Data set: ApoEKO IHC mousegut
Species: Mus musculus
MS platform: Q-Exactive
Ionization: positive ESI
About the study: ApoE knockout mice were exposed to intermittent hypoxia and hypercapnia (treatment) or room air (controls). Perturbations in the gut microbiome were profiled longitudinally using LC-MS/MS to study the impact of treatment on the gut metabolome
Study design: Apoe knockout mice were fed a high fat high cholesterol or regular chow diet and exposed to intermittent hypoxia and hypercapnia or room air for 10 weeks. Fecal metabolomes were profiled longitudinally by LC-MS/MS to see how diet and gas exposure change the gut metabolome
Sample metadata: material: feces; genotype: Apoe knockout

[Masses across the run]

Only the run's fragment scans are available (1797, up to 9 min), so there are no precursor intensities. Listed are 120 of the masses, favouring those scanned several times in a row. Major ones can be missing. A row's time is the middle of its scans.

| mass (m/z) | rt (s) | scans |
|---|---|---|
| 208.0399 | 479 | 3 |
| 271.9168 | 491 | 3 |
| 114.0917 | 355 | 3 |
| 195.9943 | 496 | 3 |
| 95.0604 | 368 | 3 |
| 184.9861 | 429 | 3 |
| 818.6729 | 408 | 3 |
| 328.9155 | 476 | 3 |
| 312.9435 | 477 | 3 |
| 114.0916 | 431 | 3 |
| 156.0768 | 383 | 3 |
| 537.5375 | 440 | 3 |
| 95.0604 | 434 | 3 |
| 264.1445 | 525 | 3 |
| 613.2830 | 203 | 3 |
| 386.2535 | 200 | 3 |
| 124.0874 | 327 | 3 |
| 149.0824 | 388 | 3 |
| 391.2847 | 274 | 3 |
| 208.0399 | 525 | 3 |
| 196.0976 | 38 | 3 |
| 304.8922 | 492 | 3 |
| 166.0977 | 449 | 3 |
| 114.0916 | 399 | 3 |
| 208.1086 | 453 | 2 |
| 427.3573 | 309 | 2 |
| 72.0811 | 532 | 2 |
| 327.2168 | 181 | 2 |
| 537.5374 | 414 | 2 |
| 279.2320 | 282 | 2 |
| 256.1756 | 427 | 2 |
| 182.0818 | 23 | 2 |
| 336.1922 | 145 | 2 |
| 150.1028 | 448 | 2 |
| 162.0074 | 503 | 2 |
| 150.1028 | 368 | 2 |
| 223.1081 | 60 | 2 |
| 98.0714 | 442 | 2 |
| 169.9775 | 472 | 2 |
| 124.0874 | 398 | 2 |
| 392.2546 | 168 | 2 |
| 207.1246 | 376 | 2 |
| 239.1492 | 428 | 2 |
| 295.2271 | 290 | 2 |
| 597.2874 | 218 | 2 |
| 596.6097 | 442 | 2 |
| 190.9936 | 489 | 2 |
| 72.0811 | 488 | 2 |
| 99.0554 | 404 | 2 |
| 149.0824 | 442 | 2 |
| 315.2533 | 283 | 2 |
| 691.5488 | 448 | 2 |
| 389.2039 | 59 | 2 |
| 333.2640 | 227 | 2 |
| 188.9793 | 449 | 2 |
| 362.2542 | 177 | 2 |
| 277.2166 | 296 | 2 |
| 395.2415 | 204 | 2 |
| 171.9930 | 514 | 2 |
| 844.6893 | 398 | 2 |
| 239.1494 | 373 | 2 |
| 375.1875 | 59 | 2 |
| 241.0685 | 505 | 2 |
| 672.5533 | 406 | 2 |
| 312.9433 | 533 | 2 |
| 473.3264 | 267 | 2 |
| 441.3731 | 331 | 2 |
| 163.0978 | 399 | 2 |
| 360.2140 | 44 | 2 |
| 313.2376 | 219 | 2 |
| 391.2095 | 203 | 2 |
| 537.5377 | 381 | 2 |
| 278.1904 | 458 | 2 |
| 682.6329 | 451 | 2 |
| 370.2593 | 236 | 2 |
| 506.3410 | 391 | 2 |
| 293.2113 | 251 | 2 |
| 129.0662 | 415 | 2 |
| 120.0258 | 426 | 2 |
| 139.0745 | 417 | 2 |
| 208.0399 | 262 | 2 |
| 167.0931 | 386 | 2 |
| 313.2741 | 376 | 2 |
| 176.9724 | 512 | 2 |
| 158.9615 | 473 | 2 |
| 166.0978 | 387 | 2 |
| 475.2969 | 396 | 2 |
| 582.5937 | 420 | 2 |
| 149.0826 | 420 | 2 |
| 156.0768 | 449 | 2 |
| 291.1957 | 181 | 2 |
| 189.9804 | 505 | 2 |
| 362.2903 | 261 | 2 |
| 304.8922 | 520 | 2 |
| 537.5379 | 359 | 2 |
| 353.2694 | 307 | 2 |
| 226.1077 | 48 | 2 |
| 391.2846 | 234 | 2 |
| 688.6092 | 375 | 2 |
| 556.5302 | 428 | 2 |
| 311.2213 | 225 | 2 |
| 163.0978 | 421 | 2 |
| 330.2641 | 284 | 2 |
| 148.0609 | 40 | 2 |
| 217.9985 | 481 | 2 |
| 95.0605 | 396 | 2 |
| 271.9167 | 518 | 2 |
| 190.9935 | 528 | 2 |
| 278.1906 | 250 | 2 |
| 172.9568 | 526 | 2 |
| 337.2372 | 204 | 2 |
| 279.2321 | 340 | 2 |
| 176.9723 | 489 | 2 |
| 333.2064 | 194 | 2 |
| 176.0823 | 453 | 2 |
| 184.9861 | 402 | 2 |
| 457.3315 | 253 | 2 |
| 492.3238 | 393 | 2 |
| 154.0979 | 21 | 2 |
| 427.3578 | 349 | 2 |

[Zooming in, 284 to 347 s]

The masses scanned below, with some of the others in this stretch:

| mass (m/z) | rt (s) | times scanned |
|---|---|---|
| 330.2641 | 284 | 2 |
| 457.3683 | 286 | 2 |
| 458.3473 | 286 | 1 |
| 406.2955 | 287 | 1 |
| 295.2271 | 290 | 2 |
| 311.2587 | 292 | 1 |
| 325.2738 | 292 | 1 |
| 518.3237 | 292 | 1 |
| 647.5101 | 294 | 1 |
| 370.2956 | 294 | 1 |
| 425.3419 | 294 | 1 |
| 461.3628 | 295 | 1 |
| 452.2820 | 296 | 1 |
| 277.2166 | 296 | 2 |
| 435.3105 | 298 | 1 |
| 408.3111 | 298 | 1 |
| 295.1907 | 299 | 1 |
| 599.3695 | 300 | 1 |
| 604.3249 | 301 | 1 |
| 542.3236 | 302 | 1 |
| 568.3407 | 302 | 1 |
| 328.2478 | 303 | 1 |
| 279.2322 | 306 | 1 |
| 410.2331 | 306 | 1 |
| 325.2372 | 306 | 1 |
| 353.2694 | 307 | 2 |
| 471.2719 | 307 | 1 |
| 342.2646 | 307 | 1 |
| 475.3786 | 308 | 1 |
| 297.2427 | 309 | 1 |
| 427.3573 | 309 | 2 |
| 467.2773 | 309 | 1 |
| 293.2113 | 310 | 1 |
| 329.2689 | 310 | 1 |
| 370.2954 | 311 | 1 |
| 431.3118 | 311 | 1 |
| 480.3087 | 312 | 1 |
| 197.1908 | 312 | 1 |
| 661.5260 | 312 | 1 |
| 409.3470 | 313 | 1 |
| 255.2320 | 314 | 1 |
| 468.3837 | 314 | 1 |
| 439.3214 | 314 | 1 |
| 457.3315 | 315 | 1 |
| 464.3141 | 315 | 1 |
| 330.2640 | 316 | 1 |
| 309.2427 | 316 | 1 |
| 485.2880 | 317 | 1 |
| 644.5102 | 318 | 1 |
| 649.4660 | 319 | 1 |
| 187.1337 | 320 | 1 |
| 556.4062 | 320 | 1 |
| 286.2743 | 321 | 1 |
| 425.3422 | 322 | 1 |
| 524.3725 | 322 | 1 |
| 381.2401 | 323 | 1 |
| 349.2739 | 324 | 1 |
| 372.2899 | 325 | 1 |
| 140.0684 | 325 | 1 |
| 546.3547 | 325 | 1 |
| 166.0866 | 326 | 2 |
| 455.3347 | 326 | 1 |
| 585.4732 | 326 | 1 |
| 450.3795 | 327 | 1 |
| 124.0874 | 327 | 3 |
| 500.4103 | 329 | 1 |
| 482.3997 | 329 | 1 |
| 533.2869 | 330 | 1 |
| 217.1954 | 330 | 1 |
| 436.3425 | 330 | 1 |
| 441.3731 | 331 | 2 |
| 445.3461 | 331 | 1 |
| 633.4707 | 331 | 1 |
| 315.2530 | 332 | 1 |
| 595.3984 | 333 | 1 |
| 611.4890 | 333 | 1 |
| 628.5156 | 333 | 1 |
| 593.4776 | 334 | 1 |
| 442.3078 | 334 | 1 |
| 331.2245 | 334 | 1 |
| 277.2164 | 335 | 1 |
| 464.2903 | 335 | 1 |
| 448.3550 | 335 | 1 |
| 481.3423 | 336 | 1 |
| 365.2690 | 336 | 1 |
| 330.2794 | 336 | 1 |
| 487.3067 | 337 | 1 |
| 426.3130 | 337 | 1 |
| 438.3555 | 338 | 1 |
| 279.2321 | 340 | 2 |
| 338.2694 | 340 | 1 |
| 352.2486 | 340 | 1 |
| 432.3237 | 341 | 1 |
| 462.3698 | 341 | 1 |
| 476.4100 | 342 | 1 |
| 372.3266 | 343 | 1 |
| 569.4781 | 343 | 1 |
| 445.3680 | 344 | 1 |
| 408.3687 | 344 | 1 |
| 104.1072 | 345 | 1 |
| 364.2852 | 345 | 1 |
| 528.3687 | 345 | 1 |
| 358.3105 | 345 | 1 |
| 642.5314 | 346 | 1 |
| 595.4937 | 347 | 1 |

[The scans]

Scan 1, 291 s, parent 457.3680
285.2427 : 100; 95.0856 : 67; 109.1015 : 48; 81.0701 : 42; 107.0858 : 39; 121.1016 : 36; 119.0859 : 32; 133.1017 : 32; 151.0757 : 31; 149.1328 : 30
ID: The ion is C30H49O3+. Confidence 1.00. Likely class: Prenol lipids.
Peak formulas, by exact mass: 81.0701 = C6H9+; 95.0856 = C7H11+; 107.0858 = C8H11+; 109.1015 = C8H13+; 119.0859 = C9H11+; 133.1017 = C10H13+; 149.1328 = C11H17+; 151.0757 = C9H11O2+; 285.2427 = C17H33O3+
Structure candidates for C30H48O3 [M+H]+, most likely first: Katonic acid, CC1(C(=O)O)CCC2(C)CCC3(C)C(=CCC4C5(C)CCC(O)C(C)(C)C5CCC43C)C2C1, p=0.06; Betulinic Acid, C=C(C)C1CCC2(C(=O)O)CCC3(C)C(CCC4C5(C)CCC(O)C(C)(C)C5CCC43C)C12, p=0.03; Oleanolic acid, CC1(C)CCC2(C(=O)O)CCC3(C)C(=CCC4C5(C)CCC(O)C(C)(C)C5CCC43C)C2C1, p=0.03; CC1CCC2(C=O)CCC3(C)C(=CCC4C5(C)CC(O)C(O)C(C)(C)C5CCC43C)C2C1C, p=0.03; none of these, p=0.85

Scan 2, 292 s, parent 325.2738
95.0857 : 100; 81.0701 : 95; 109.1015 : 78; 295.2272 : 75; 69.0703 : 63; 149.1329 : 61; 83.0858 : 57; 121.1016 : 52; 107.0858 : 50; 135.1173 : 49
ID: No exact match. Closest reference: FA 18:1;O2 ([M+H-H2O]+ 297.2424), shifted by +28.0313 (+C2H4). That gives C20H37O3+. Reads as C2H4 more (chain two carbons longer, or two methyls). Treat the relationship as a lead only.
Peak formulas, by exact mass: 69.0703 = C5H9+; 81.0701 = C6H9+; 83.0858 = C6H11+; 95.0857 = C7H11+; 107.0858 = C8H11+; 109.1015 = C8H13+; 135.1173 = C10H15+; 149.1329 = C11H17+

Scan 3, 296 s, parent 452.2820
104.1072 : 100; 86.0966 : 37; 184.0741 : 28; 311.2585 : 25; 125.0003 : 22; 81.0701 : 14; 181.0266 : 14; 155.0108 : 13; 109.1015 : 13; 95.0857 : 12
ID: Low-mass fragments fit 109.1015 C8H13+, 104.1072 C5H14NO+, 95.0857 C7H11+, 86.0966 C5H12N+, 81.0701 C6H9+. Possible markers: 104.1072 (choline).

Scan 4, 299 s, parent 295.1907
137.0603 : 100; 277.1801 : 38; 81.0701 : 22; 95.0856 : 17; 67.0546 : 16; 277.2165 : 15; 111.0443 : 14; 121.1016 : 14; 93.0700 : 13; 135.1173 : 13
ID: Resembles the [M+H-2H2O]+ spectrum of FA 18:2;O3 (m/z 293.2111); the precursor differs by +O -CH2. Ion formula C17H27O4+. Treat the relationship as a lead only.
Peak formulas, by exact mass: 67.0546 = C5H7+; 81.0701 = C6H9+; 93.0700 = C7H9+; 95.0856 = C7H11+; 111.0443 = C6H7O2+; 135.1173 = C10H15+; 137.0603 = C8H9O2+; 277.1801 = C17H25O3+ loss of H2O

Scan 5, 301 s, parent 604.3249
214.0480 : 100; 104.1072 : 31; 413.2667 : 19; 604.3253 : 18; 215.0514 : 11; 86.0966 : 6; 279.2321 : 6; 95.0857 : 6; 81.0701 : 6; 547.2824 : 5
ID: C34H47NNaO7+; most likely C34H47NO7 as [M+Na]+. No structure assigned. Confidence 0.91. Likely class: Steroids and steroid derivatives. Another ion of the same compound would help confirm this.
Peak formulas, by exact mass: 81.0701 = C6H9+; 86.0966 = C5H12N+; 95.0857 = C7H11+; 104.1072 = C5H14NO+; 214.0480 = C10H9NNaO3+; 279.2321 = C18H31O2+; 413.2667 = C24H38NaO4+; 604.3253 = C34H47NNaO7+ (precursor)

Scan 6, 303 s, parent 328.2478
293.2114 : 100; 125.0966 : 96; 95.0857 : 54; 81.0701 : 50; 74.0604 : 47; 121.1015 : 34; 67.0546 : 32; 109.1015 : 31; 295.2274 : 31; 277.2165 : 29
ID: The ion is C18H34NO4+. Confidence 1.00. Likely class: Fatty Acyls.
Peak formulas, by exact mass: 67.0546 = C5H7+; 81.0701 = C6H9+; 95.0857 = C7H11+; 109.1015 = C8H13+; 125.0966 = C8H13O+; 293.2114 = C18H29O3+ loss of H2O + NH3

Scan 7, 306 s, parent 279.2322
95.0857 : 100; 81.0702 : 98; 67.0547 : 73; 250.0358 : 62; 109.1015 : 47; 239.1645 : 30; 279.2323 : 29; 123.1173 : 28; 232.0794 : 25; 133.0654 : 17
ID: The ion is C18H31O2+. Confidence 1.00. Likely class: Fatty Acyls.
Peak formulas, by exact mass: 67.0547 = C5H7+; 81.0702 = C6H9+; 95.0857 = C7H11+; 109.1015 = C8H13+; 123.1173 = C9H15+; 133.0654 = C9H9O+; 279.2323 = C18H31O2+ (precursor)

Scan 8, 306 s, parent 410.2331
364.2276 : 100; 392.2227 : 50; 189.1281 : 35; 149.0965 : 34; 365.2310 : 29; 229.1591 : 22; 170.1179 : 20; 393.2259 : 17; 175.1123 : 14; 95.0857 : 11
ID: C25H32NO4+; most likely C25H31NO4 as [M+H]+. No structure assigned. Confidence 0.73.
Peak formulas, by exact mass: 95.0857 = C7H11+; 149.0965 = C10H13O+; 170.1179 = C9H16NO2+; 175.1123 = C12H15O+; 189.1281 = C13H17O+; 229.1591 = C16H21O+; 364.2276 = C24H30NO2+ loss of CH2O2; 392.2227 = C25H30NO3+ loss of H2O

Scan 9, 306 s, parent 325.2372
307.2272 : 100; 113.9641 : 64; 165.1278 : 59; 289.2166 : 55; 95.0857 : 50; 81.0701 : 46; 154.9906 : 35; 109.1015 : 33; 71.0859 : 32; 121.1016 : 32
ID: The ion is C19H33O4+. Confidence 1.00.
Peak formulas, by exact mass: 71.0859 = C5H11+; 81.0701 = C6H9+; 95.0857 = C7H11+; 109.1015 = C8H13+; 165.1278 = C11H17O+; 289.2166 = C19H29O2+ loss of 2 H2O; 307.2272 = C19H31O3+ loss of H2O

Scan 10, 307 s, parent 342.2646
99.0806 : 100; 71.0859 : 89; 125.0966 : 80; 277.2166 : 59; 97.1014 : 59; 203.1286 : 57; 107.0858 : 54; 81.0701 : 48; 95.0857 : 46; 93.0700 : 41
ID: Ion formula probably C19H36NO4+. Confidence 0.75.
Peak formulas, by exact mass: 71.0859 = C5H11+; 81.0701 = C6H9+; 93.0700 = C7H9+; 95.0857 = C7H11+; 97.1014 = C7H13+; 99.0806 = C6H11O+; 107.0858 = C8H11+; 125.0966 = C8H13O+; 203.1286 = C10H19O4+; 277.2166 = C18H29O2+

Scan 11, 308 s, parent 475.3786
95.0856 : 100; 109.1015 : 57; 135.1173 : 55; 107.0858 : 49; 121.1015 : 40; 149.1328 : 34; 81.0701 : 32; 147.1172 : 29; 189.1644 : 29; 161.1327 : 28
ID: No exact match. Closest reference: Soyaspongenol C, CC1(C)C=CC2(C)CCC3(C)C(=CCC4C5(C)CCC(O)C(C)(CO)C5CCC43C)C2C1 ([M+H]+ 441.3727), shifted by +34.0055 (+H2O2). Likely C30H50O4, observed as [M+H]+. Likely change: two hydroxyls across a double bond. Treat the relationship as a lead only.
Peak formulas, by exact mass: 81.0701 = C6H9+; 95.0856 = C7H11+; 107.0858 = C8H11+; 109.1015 = C8H13+; 135.1173 = C10H15+; 147.1172 = C11H15+; 149.1328 = C11H17+; 161.1327 = C12H17+; 189.1644 = C14H21+

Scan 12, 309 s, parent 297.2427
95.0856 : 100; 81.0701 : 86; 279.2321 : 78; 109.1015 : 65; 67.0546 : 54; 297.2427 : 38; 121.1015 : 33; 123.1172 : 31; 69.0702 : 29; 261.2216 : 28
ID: The ion is C18H33O3+. Confidence 1.00.
Peak formulas, by exact mass: 67.0546 = C5H7+; 69.0702 = C5H9+; 81.0701 = C6H9+; 95.0856 = C7H11+; 109.1015 = C8H13+; 123.1172 = C9H15+; 261.2216 = C18H29O+ loss of 2 H2O; 279.2321 = C18H31O2+ loss of H2O; 297.2427 = C18H33O3+ (precursor)

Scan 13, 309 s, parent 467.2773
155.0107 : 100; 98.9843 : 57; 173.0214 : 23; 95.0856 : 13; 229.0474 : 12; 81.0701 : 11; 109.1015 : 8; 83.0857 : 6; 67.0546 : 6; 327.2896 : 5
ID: C22H44O8P+; most likely C22H43O8P as [M+H]+. No structure assigned. Confidence 0.92. Likely class: Glycerophospholipids.
Peak formulas, by exact mass: 67.0546 = C5H7+; 81.0701 = C6H9+; 83.0857 = C6H11+; 95.0856 = C7H11+; 98.9843 = H4O4P+; 109.1015 = C8H13+; 155.0107 = C3H8O5P+; 173.0214 = C3H10O6P+; 229.0474 = C6H14O7P+; 327.2896 = C20H39O3+

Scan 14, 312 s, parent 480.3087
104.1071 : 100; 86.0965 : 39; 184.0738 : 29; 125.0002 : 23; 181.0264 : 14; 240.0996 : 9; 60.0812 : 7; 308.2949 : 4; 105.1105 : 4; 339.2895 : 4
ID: C23H47NO7P+; most likely C23H46NO7P as [M+H]+. No structure assigned. Confidence 0.97. Likely class: Glycerophospholipids.
Peak formulas, by exact mass: 60.0812 = C3H10N+; 86.0965 = C5H12N+; 104.1071 = C5H14NO+; 125.0002 = C2H6O4P+; 181.0264 = C5H10O5P+; 184.0738 = C5H15NO4P+; 240.0996 = C8H19NO5P+; 308.2949 = C20H38NO+

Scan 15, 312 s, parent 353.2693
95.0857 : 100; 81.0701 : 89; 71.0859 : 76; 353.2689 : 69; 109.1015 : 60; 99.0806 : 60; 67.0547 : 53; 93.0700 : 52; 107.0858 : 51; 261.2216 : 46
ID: The ion is C21H37O4+. Confidence 1.00. Likely class: Fatty Acyls.
Peak formulas, by exact mass: 67.0547 = C5H7+; 71.0859 = C5H11+; 81.0701 = C6H9+; 93.0700 = C7H9+; 95.0857 = C7H11+; 99.0806 = C6H11O+; 107.0858 = C8H11+; 109.1015 = C8H13+; 261.2216 = C18H29O+ loss of C3H8O3; 353.2689 = C21H37O4+ (precursor)

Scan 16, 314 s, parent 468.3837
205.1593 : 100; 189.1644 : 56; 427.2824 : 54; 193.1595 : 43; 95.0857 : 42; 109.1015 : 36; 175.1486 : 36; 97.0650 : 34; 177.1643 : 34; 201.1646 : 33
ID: Low-mass fragments fit 109.1015 C8H13+, 97.0650 C6H9O+, 95.0857 C7H11+.

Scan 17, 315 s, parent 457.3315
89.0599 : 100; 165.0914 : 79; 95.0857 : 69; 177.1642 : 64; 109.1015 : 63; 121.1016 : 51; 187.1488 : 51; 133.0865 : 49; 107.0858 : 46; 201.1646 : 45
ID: C29H45O4+; most likely C29H44O4 as [M+H]+. No structure assigned. Confidence 0.92.
Peak formulas, by exact mass: 95.0857 = C7H11+; 107.0858 = C8H11+; 109.1015 = C8H13+; 165.0914 = C10H13O2+; 177.1642 = C13H21+; 187.1488 = C14H19+; 201.1646 = C15H21+
Structure candidates for C29H44O4 [M+H]+, most likely first: 30-Norhederagenin, C=C1CCC2(C(=O)O)CCC3(C)C(=CCC4C5(C)CCC(O)C(C)(CO)C5CCC43C)C2C1, p=0.09; CC1=C2C3=CCC4C5(C)CC(O)C(O)C(C)C5CCC4(C)C3(C)CCC2(C(=O)O)CCC1C, p=0.05; none of these, p=0.86

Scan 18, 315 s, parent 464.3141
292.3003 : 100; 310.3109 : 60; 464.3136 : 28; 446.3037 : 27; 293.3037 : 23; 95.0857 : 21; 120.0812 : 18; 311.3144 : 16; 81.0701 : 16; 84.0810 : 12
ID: [M+H]+ of C23H46NO6P. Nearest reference: LPE O-18:2; the fit is partial. Belongs to ether lysophosphatidylethanolamine.
Peak formulas, by exact mass: 81.0701 = C6H9+; 84.0810 = C5H10N+; 95.0857 = C7H11+; 292.3003 = C20H38N+; 310.3109 = C20H40NO+; 464.3136 = C23H47NO6P+ (precursor)

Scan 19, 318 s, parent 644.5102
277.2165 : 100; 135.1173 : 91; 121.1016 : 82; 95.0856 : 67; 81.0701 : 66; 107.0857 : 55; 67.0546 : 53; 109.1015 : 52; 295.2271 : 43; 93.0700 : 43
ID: C36H70NO8+; most likely C36H66O8 as [M+NH4]+. No structure assigned. Confidence 0.94. Likely class: Fatty Acyls.
Peak formulas, by exact mass: 67.0546 = C5H7+; 81.0701 = C6H9+; 93.0700 = C7H9+; 95.0856 = C7H11+; 107.0857 = C8H11+; 109.1015 = C8H13+; 135.1173 = C10H15+; 277.2165 = C18H29O2+; 295.2271 = C18H31O3+

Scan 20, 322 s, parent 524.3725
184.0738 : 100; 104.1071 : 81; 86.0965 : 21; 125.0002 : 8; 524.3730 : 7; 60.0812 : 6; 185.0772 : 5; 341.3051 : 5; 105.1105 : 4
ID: Fragments are those of a lysophosphatidylcholine. Mass fits LPC 18:0, C26H54NO7P, as [M+H]+.
Peak formulas, by exact mass: 60.0812 = C3H10N+; 86.0965 = C5H12N+; 104.1071 = C5H14NO+; 125.0002 = C2H6O4P+; 184.0738 = C5H15NO4P+; 341.3051 = C21H41O3+; 524.3730 = C26H55NO7P+ (precursor)

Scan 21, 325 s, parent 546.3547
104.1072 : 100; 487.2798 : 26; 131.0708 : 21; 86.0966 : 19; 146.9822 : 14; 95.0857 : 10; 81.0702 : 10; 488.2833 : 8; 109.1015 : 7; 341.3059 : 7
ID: Elutes with scan 20, and the two masses fit one molecule, C26H54NO7P, as [M+H]+ there and [M+Na]+ here. C26H54NO7P, [M+Na]+: LPC 18:0 or an isomer (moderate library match). (lysophosphatidylcholine).
Peak formulas, by exact mass: 81.0702 = C6H9+; 86.0966 = C5H12N+; 95.0857 = C7H11+; 104.1072 = C5H14NO+; 109.1015 = C8H13+; 146.9822 = C2H5NaO4P+; 341.3059 = C21H41O3+; 487.2798 = C23H45NaO7P+ loss of C3H9N

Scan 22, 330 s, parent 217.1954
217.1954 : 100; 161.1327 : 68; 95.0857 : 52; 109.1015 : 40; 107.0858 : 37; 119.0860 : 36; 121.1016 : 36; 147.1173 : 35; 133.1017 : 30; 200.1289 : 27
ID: The ion is C16H25+. Confidence 1.00.
Peak formulas, by exact mass: 95.0857 = C7H11+; 107.0858 = C8H11+; 109.1015 = C8H13+; 119.0860 = C9H11+ loss of C7H14; 133.1017 = C10H13+ loss of C6H12; 147.1173 = C11H15+ loss of C5H10; 161.1327 = C12H17+ loss of C4H8; 217.1954 = C16H25+ (precursor)

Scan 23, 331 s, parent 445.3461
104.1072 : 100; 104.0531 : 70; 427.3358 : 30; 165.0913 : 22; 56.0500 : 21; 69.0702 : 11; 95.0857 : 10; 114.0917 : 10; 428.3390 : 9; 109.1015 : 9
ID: Formula candidates: C24H49N2O3S+ 0.60. If right, neutral C24H48N2O3S, [M+H]+. Under C24H49N2O3S+: peaks explained: 427.3358 C24H47N2O2S+, 165.0913 C10H13O2+, 114.0917 C6H12NO+, 109.1015 C8H13+, 104.1072 C5H14NO+, 104.0531 C4H10NS+, 95.0857 C7H11+, 69.0702 C5H9+, 56.0500 C3H6N+. Mass differences fit H2O to 427.3358.

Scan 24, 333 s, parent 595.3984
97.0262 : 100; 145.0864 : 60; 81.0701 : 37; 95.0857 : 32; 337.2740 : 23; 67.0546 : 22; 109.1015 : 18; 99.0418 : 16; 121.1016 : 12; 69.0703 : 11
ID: Low-mass fragments fit 145.0864 C7H13O3+, 109.1015 C8H13+, 95.0857 C7H11+, 81.0701 C6H9+, 69.0703 C5H9+, 67.0546 C5H7+.

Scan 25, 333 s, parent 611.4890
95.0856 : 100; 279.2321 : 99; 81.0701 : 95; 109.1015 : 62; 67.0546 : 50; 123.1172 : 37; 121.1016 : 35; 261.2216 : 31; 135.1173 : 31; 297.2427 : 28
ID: Ion formula probably C36H67O7+. Confidence 0.77.
Peak formulas, by exact mass: 67.0546 = C5H7+; 81.0701 = C6H9+; 95.0856 = C7H11+; 109.1015 = C8H13+; 123.1172 = C9H15+; 135.1173 = C10H15+; 261.2216 = C18H29O+; 279.2321 = C18H31O2+; 297.2427 = C18H33O3+
Structure candidates for C36H68O8 [M+H-H2O]+, most likely first: CCCCCC=CCC(O)C(O)CCCCCCCC(=O)OC(CCCCCCCC(=O)O)C(O)CCCCCCCCO (in silico), p=0.07; CCCCCC=CCC(O)C(O)CCCCCCCC(=O)OC(CCCCCCCC(=O)O)C(O)CC(O)CCCCCC (in silico), p=0.06; none of these, p=0.87

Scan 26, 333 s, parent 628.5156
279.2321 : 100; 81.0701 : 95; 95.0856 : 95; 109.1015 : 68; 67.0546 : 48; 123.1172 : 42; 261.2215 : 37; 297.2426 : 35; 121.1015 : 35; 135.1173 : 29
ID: C36H70NO7+; most likely C36H66O7 as [M+NH4]+. No structure assigned. Confidence 0.94.
Peak formulas, by exact mass: 67.0546 = C5H7+; 81.0701 = C6H9+; 95.0856 = C7H11+; 109.1015 = C8H13+; 123.1172 = C9H15+; 135.1173 = C10H15+; 261.2215 = C18H29O+; 279.2321 = C18H31O2+; 297.2426 = C18H33O3+

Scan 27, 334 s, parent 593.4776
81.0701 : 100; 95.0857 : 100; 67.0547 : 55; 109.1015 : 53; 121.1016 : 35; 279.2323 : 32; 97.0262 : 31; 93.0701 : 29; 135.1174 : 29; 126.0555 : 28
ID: Comes out with scan 26, and together they fit one molecule, C36H66O7, as [M+NH4]+ there and [M+H-H2O]+ here. That would make the ion C36H65O6+.
Peak formulas, by exact mass: 67.0547 = C5H7+; 81.0701 = C6H9+; 93.0701 = C7H9+; 95.0857 = C7H11+; 109.1015 = C8H13+; 135.1174 = C10H15+; 279.2323 = C18H31O2+

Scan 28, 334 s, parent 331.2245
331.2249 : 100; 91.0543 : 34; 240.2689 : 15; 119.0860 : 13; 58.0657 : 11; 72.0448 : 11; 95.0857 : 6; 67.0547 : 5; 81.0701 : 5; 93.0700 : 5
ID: The ion is C19H32NaO3+. Another ion of the same compound would help confirm this. Confidence 0.92.
Peak formulas, by exact mass: 67.0547 = C5H7+; 81.0701 = C6H9+; 91.0543 = C7H7+; 93.0700 = C7H9+; 95.0857 = C7H11+; 119.0860 = C9H11+; 331.2249 = C19H32NaO3+ (precursor)

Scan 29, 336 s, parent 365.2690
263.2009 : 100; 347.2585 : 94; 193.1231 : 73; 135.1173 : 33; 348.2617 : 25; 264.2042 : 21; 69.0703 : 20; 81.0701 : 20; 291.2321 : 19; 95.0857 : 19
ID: The ion is C22H37O4+. Confidence 0.97.
Peak formulas, by exact mass: 69.0703 = C5H9+; 81.0701 = C6H9+; 95.0857 = C7H11+; 135.1173 = C10H15+; 193.1231 = C12H17O2+; 263.2009 = C17H27O2+; 291.2321 = C19H31O2+ loss of C3H6O2; 347.2585 = C22H35O3+ loss of H2O

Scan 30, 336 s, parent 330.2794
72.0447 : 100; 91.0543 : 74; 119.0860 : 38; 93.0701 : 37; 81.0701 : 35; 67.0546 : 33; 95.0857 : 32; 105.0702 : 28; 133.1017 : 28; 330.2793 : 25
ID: The ion is C22H36NO+. Confidence 0.99.
Peak formulas, by exact mass: 67.0546 = C5H7+; 72.0447 = C3H6NO+; 81.0701 = C6H9+; 91.0543 = C7H7+; 93.0701 = C7H9+; 95.0857 = C7H11+; 105.0702 = C8H9+; 119.0860 = C9H11+; 133.1017 = C10H13+; 330.2793 = C22H36NO+ (precursor)

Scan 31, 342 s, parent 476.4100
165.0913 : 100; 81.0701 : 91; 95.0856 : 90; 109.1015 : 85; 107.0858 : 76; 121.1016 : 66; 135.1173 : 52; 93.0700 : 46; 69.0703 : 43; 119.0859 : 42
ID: C30H54NO3+; most likely C30H50O3 as [M+NH4]+. No structure assigned. Confidence 0.95. Likely class: Prenol lipids.
Peak formulas, by exact mass: 69.0703 = C5H9+; 81.0701 = C6H9+; 93.0700 = C7H9+; 95.0856 = C7H11+; 107.0858 = C8H11+; 109.1015 = C8H13+; 119.0859 = C9H11+; 135.1173 = C10H15+; 165.0913 = C10H13O2+

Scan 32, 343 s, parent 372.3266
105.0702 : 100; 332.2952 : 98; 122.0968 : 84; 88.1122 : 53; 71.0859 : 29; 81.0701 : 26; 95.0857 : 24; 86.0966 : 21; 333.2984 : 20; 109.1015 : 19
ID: C25H42NO+; most likely C25H41NO as [M+H]+. No structure assigned. Confidence 0.78.
Peak formulas, by exact mass: 71.0859 = C5H11+; 81.0701 = C6H9+; 86.0966 = C5H12N+; 88.1122 = C5H14N+; 95.0857 = C7H11+; 105.0702 = C8H9+; 109.1015 = C8H13+; 122.0968 = C8H12N+; 332.2952 = C22H38NO+ loss of C3H4

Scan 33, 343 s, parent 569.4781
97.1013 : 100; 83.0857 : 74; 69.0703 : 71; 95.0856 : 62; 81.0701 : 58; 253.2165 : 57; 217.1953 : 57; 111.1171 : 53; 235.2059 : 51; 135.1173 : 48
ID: Ion formula probably C34H65O6+. Confidence 0.85.
Peak formulas, by exact mass: 69.0703 = C5H9+; 81.0701 = C6H9+; 83.0857 = C6H11+; 95.0856 = C7H11+; 97.1013 = C7H13+; 111.1171 = C8H15+; 135.1173 = C10H15+; 217.1953 = C16H25+; 235.2059 = C16H27O+; 253.2165 = C16H29O2+

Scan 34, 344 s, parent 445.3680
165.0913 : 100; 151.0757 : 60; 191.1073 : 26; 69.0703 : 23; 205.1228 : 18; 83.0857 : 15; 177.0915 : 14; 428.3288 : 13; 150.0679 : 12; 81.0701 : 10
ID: Ion formula probably C29H49O3+. Confidence 0.78. Likely class: Prenol lipids.
Peak formulas, by exact mass: 69.0703 = C5H9+; 81.0701 = C6H9+; 83.0857 = C6H11+; 150.0679 = C9H10O2+•; 151.0757 = C9H11O2+; 165.0913 = C10H13O2+; 177.0915 = C11H13O2+; 191.1073 = C12H15O2+; 205.1228 = C13H17O2+

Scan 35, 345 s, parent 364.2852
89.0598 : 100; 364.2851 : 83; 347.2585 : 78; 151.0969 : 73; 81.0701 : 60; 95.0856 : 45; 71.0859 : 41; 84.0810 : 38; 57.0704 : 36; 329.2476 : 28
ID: The ion is C22H38NO3+. Confidence 0.99.
Peak formulas, by exact mass: 57.0704 = C4H9+; 71.0859 = C5H11+; 81.0701 = C6H9+; 84.0810 = C5H10N+; 95.0856 = C7H11+; 329.2476 = C22H33O2+ loss of H2O + NH3; 347.2585 = C22H35O3+ loss of NH3; 364.2851 = C22H38NO3+ (precursor)

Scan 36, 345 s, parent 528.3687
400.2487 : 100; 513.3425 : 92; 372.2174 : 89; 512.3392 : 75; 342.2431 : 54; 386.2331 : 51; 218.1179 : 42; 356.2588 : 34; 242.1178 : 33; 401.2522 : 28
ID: Ion formula probably C32H50NO5+. Confidence 0.78.
Peak formulas, by exact mass: 218.1179 = C13H16NO2+; 242.1178 = C15H16NO2+; 342.2431 = C22H32NO2+; 356.2588 = C23H34NO2+; 372.2174 = C22H30NO4+; 386.2331 = C23H32NO4+; 400.2487 = C24H34NO4+; 512.3392 = C31H46NO5+ loss of CH4

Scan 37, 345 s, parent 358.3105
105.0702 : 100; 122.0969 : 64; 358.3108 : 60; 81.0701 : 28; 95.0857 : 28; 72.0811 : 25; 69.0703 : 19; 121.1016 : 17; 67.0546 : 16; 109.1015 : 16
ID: C24H40NO+; most likely C24H39NO as [M+H]+. No structure assigned. Confidence 0.83.
Peak formulas, by exact mass: 67.0546 = C5H7+; 69.0703 = C5H9+; 72.0811 = C4H10N+; 81.0701 = C6H9+; 95.0857 = C7H11+; 105.0702 = C8H9+; 109.1015 = C8H13+; 122.0969 = C8H12N+; 358.3108 = C24H40NO+ (precursor)

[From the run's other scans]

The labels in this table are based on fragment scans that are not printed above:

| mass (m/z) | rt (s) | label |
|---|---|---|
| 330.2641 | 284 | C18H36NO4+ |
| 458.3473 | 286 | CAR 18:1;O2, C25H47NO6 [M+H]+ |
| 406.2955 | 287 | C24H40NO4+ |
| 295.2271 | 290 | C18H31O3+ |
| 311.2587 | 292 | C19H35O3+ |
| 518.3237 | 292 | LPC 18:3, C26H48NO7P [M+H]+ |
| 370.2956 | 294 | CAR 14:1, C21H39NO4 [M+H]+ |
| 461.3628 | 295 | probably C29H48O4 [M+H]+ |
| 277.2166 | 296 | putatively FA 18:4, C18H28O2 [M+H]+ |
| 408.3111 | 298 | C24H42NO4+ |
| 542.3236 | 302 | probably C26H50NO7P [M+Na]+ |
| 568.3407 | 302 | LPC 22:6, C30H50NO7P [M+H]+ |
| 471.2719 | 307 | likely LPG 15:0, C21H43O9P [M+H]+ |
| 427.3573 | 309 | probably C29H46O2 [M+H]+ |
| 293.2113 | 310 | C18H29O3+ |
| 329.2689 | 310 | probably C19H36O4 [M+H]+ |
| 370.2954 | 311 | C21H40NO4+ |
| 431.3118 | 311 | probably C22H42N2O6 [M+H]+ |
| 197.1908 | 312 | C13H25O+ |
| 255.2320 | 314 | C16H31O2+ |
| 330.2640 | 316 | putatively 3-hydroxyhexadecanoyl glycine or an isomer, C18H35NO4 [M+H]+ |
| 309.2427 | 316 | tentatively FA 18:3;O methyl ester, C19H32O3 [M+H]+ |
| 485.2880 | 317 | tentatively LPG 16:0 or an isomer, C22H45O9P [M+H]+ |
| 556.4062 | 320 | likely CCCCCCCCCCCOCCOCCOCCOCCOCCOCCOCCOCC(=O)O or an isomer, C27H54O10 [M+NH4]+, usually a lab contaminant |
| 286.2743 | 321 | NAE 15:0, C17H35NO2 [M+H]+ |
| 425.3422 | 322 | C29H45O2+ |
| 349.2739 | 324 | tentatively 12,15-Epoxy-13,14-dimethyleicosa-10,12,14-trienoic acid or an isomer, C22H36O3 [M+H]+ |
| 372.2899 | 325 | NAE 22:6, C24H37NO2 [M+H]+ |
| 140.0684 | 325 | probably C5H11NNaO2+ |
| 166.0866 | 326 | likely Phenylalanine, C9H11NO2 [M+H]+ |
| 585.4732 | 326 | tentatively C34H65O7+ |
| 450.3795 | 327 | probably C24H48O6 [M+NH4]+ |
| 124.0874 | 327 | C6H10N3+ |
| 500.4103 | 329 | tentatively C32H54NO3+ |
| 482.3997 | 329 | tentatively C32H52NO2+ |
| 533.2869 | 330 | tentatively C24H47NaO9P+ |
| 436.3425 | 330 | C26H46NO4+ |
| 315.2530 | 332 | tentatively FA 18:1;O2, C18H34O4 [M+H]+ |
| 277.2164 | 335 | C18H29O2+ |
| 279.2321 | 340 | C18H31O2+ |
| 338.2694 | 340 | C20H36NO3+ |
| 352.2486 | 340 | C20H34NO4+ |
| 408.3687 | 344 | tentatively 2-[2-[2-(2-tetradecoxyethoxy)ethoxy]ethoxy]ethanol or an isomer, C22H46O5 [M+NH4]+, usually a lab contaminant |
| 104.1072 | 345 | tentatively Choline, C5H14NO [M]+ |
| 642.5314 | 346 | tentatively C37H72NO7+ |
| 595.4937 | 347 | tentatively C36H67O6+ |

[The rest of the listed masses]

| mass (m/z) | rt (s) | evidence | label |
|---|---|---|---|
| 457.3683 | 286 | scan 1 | C30H49O3+ |
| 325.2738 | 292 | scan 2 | C20H37O3+ |
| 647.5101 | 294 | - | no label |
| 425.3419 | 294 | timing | probably [M+H-2H2O]+ of the molecule that gives 461.3628 (C29H48O4) |
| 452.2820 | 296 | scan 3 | no label |
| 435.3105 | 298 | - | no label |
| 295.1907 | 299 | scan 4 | C17H27O4+ |
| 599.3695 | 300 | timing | probably [M+NH4]+ of the molecule that gives 604.3249 (C34H47NO7) |
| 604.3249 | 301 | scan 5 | probably C34H47NO7 [M+Na]+ |
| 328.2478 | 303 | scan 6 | C18H34NO4+ |
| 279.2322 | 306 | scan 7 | C18H31O2+ |
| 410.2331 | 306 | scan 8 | probably C25H31NO4 [M+H]+ |
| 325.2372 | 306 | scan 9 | C19H33O4+ |
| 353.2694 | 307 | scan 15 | C21H37O4+ |
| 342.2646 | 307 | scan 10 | tentatively C19H36NO4+ |
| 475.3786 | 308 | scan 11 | probably C30H50O4 [M+H]+ |
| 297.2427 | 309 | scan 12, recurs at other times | C18H33O3+ (perhaps background, or a peak's tail) |
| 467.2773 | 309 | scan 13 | probably C22H43O8P [M+H]+ |
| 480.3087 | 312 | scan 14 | probably C23H46NO7P [M+H]+ |
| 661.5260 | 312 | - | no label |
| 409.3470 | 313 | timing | probably [M+H-H2O]+ of the molecule that gives 427.3573 (C29H46O2) |
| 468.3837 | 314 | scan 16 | no label |
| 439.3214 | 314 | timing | probably [M+H-H2O]+ of the molecule that gives 457.3315 (C29H44O4) |
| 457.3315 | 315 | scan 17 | probably C29H44O4 [M+H]+ |
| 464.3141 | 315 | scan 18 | tentatively LPE O-18:2 or an isomer, C23H46NO6P [M+H]+ |
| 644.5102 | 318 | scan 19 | probably C36H66O8 [M+NH4]+ |
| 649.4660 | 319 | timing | probably [M+Na]+ of the molecule that gives 644.5102 (C36H66O8) |
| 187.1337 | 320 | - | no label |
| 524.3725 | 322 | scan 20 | LPC 18:0, C26H54NO7P [M+H]+ |
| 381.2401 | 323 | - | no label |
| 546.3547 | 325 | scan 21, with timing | probably [M+Na]+ of the molecule that gives 524.3725 (LPC 18:0) |
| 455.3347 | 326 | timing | probably [M+Na]+ of the molecule that gives 450.3795 (C24H48O6) |
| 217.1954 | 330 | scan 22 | C16H25+ |
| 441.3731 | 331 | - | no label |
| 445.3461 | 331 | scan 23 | no label |
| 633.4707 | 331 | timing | probably [M+Na]+ of the molecule that gives 628.5156 (C36H66O7) |
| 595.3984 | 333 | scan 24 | no label |
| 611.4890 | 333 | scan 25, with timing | probably [M+H]+ of the molecule that gives 628.5156 (C36H66O7) |
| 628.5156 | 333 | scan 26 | probably C36H66O7 [M+NH4]+ |
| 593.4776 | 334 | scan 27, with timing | probably [M+H-H2O]+ of the molecule that gives 628.5156 (C36H66O7) |
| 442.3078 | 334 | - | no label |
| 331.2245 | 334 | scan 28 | probably C19H32NaO3+ |
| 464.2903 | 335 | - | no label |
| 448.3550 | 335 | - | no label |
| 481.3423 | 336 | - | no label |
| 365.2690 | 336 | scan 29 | C22H37O4+ |
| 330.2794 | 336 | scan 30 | C22H36NO+ |
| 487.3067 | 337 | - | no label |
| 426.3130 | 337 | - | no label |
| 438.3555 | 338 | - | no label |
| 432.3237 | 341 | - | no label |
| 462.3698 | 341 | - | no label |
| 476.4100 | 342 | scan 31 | probably C30H50O3 [M+NH4]+ |
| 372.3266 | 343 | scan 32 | probably C25H41NO [M+H]+ |
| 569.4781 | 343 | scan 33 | tentatively C34H65O6+ |
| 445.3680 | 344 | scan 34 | tentatively C29H49O3+ |
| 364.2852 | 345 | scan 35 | C22H38NO3+ |
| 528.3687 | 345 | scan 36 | tentatively C32H50NO5+ |
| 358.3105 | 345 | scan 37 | probably C24H39NO [M+H]+ |

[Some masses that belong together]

- At 295 s, 2 masses probably come from one molecule, C29H48O4: 461.3628 [M+H]+ and 425.3419 [M+H-2H2O]+.
- At 301 s, 2 masses probably come from one molecule, C34H47NO7: 604.3249 [M+Na]+ and 599.3695 [M+NH4]+.
- At 309 s, 2 masses probably come from one molecule, C29H46O2: 427.3573 [M+H]+ and 409.3470 [M+H-H2O]+.
- At 315 s, 2 masses probably come from one molecule, C29H44O4: 457.3315 [M+H]+ and 439.3214 [M+H-H2O]+.
- At 318 s, 2 masses probably come from one molecule, C36H66O8: 644.5102 [M+NH4]+ and 649.4660 [M+Na]+.
- At 322 s, 2 masses probably come from one molecule, LPC 18:0 (C26H54NO7P): 524.3725 [M+H]+ and 546.3547 [M+Na]+.
- At 327 s, 2 masses probably come from one molecule, C24H48O6: 450.3795 [M+NH4]+ and 455.3347 [M+Na]+.
- At 333 s, 4 masses probably come from one molecule, C36H66O7: 628.5156 [M+NH4]+, 611.4890 [M+H]+, 633.4707 [M+Na]+ and 593.4776 [M+H-H2O]+.